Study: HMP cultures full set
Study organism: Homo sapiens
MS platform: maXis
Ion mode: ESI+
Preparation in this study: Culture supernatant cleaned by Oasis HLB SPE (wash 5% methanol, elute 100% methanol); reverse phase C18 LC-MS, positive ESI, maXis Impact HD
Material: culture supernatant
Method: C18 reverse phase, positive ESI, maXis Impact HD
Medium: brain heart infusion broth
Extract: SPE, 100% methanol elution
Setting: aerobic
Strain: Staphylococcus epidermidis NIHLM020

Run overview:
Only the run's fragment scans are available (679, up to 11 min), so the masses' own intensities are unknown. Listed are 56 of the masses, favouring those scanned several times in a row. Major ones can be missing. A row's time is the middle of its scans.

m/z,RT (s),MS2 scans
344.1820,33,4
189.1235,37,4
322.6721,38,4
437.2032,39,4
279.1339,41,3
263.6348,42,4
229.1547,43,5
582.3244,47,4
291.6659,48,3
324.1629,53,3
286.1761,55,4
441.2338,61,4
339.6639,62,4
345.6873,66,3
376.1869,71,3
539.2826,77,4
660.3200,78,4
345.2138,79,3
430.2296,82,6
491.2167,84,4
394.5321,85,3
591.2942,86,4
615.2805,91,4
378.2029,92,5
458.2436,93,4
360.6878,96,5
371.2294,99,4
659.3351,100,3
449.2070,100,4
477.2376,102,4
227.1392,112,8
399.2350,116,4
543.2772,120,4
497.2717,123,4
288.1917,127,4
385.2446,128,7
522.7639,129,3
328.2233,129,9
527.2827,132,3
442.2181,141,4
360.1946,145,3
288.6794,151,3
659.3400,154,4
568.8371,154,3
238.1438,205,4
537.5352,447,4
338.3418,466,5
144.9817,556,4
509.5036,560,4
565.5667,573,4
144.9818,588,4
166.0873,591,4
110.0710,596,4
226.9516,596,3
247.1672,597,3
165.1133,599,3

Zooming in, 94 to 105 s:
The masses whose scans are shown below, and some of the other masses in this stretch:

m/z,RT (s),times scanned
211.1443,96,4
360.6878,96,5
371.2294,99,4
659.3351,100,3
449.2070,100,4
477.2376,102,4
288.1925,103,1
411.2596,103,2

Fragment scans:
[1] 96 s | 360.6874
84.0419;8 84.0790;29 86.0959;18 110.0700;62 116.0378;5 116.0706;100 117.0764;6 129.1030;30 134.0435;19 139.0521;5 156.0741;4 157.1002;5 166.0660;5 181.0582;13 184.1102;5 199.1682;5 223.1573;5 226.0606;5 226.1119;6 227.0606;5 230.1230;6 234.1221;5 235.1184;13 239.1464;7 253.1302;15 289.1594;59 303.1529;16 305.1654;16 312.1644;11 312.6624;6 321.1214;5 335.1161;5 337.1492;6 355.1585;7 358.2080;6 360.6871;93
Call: By mass alone: 129.1030 C6H13N2O+, 116.0706 C5H10NO2+, 86.0959 C5H12N+. Possible markers: 86.0959 (leucine or isoleucine immonium).

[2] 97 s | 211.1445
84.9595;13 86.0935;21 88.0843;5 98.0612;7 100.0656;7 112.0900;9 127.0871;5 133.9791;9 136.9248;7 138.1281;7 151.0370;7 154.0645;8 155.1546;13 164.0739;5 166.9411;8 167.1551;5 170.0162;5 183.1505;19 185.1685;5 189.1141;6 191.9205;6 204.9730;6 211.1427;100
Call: C11H19N2O2+; most likely C11H18N2O2 as [M+H]+. No structure assigned.

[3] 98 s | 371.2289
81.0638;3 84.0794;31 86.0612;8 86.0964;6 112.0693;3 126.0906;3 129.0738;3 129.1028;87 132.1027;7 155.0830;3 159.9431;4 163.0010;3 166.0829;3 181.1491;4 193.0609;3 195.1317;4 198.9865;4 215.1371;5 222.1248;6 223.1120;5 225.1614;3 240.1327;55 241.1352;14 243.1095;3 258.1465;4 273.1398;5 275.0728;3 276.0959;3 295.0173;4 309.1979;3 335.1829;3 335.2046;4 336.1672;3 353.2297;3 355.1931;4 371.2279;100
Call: Best ion formula, uncertain: C17H31N4O5+. Estimated probability 0.58.
Annotated peaks: 84.0794 C5H10N+ | 86.0964 C5H12N+ | 129.1028 C6H13N2O+ | 132.1027 C6H14NO2+ | 215.1371 C10H19N2O3+ | 240.1327 C11H18N3O3+ | 335.2046 C17H27N4O3+ (2 H2O lost) | 371.2279 C17H31N4O5+ precursor

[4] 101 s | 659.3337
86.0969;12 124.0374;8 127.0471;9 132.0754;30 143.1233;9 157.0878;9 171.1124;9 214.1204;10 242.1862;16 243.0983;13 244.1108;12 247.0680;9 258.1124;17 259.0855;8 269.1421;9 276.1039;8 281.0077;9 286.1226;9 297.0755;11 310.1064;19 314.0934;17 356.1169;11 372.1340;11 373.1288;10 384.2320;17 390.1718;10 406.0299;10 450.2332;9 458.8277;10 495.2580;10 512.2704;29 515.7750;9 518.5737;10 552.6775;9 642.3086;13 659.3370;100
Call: C27H47N8O11+; most likely C27H46N8O11 as [M+H]+. No structure assigned. A better scan would help confirm this. Estimated probability 0.87.
Annotated peaks: 86.0969 C5H12N+ | 157.0878 C11H11N+• | 171.1124 C8H15N2O2+ | 242.1862 C12H24N3O2+ | 244.1108 C18H14N+ | 258.1124 C15H16NO3+ | 259.0855 C17H11N2O+ | 372.1340 C10H22N5O10+ | 373.1288 C9H21N6O10+ | 512.2704 C23H38N5O8+ | 642.3086 C27H44N7O11+ (NH3 lost) | 659.3370 C27H47N8O11+ precursor

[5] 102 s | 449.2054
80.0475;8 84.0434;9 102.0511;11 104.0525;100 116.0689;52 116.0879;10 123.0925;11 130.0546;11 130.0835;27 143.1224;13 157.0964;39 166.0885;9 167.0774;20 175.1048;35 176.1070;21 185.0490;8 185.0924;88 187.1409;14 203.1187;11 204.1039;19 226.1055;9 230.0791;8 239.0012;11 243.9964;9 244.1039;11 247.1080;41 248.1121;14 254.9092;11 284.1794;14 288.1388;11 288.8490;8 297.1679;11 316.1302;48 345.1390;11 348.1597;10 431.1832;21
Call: Best ion formula, uncertain: C18H33N4O7S+. Estimated probability 0.58.
Annotated peaks: 84.0434 C4H6NO+ | 104.0525 C4H10NS+ | 123.0925 C7H11N2+ | 157.0964 C7H13N2O2+ | 166.0885 C6H16NO2S+ | 176.1070 C11H14NO+ | 185.0490 C6H9N4OS+ | 185.0924 C8H13N2O3+ | 203.1187 C12H15N2O+ | 204.1039 C9H18NO2S+ | 348.1597 C14H26N3O5S+
Structure candidates for C18H32N4O7S [M+H]+, most likely first: CSCCC(NC(=O)C(NC(=O)C(N)C(C)O)C(C)O)C(=O)N1CCCC1C(=O)O, p=32% | not listed, p=68%

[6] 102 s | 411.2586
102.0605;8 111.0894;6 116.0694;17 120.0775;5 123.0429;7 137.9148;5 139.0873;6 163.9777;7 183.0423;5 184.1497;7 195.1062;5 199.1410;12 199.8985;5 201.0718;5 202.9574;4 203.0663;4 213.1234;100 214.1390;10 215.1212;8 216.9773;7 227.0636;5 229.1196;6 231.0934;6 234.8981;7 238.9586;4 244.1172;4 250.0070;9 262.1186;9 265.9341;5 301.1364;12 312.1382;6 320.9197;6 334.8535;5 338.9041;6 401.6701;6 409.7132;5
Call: [M+H]+ of C20H34N4O5; a weak lead is CC(C)C(N)C(=O)NC(C(=O)N1CCCC1C(=O)N1CCCC1C(=O)O)C(C)C or something close to it. Estimated probability 0.58. Class: Polypeptides. A better scan would help confirm this.
Annotated peaks: 116.0694 C5H10NO2+ | 123.0429 C7H7O2+ | 139.0873 C7H11N2O+ | 213.1234 C10H17N2O3+ | 244.1172 C11H18NO5+

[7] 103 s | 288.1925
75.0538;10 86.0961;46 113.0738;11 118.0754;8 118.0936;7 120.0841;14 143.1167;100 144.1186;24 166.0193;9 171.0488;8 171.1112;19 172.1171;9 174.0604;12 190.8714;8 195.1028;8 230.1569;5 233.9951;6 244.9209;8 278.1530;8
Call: C13H26N3O4+; most likely C13H25N3O4 as [M+H]+. No structure assigned. A better scan would help confirm this. Estimated probability 0.78.
Annotated peaks: 86.0961 C5H12N+ | 143.1167 C7H15N2O+ | 171.1112 C8H15N2O2+
Structure candidates for C13H25N3O4 [M+H]+, most likely first: Gly-Val-Ile, CCC(C)C(NC(=O)C(NC(=O)CN)C(C)C)C(=O)O, p=11% | Gly-Val-Leu, CC(C)CC(NC(=O)C(NC(=O)CN)C(C)C)C(=O)O, p=10% | Val-Gly-Ile, CCC(C)C(NC(=O)CNC(=O)C(N)C(C)C)C(=O)O, p=5% | not listed, p=74%

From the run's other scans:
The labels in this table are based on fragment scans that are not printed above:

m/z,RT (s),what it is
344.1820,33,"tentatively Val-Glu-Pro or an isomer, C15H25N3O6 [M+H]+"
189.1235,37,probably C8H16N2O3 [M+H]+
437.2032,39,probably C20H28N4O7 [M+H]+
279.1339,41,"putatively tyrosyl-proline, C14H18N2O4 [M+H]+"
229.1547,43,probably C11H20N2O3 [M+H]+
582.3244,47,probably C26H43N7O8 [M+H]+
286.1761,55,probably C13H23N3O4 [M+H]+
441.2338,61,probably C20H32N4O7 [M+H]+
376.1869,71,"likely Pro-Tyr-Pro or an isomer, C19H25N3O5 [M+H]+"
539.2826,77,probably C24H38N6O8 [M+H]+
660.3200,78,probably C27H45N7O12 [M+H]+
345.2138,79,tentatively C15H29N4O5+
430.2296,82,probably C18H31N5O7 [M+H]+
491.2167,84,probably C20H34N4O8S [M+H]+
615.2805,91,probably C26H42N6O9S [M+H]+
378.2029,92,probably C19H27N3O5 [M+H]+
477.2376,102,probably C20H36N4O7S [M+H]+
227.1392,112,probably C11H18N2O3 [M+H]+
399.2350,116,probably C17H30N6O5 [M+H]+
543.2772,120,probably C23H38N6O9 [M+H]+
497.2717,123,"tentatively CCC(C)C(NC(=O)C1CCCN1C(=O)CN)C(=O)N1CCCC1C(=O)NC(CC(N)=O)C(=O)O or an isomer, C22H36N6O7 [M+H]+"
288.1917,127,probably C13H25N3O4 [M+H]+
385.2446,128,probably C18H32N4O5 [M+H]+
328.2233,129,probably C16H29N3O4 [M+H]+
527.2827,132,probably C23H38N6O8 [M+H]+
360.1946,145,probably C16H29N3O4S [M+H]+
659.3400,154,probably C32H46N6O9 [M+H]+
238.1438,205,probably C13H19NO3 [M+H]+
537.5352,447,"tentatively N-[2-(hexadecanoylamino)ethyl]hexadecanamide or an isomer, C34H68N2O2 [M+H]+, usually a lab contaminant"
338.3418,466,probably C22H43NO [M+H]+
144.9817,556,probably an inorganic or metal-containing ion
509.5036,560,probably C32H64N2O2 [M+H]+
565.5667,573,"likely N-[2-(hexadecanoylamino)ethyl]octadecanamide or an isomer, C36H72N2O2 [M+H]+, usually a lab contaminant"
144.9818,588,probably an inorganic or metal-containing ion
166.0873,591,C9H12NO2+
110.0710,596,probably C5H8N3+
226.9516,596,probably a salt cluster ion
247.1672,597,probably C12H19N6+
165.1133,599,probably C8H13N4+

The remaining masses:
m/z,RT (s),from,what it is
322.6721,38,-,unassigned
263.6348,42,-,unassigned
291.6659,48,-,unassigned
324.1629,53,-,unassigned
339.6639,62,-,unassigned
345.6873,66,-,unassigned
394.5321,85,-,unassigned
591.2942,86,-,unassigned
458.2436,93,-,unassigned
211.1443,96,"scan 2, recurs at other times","probably C11H18N2O2 [M+H]+ (perhaps background, or a peak's tail)"
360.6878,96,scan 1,unassigned
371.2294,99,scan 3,tentatively C17H31N4O5+
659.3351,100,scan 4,probably C27H46N8O11 [M+H]+
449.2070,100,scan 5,tentatively C18H33N4O7S+
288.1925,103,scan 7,probably C13H25N3O4 [M+H]+
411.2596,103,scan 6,"tentatively CC(C)C(N)C(=O)NC(C(=O)N1CCCC1C(=O)N1CCCC1C(=O)O)C(C)C or an isomer, C20H34N4O5 [M+H]+"
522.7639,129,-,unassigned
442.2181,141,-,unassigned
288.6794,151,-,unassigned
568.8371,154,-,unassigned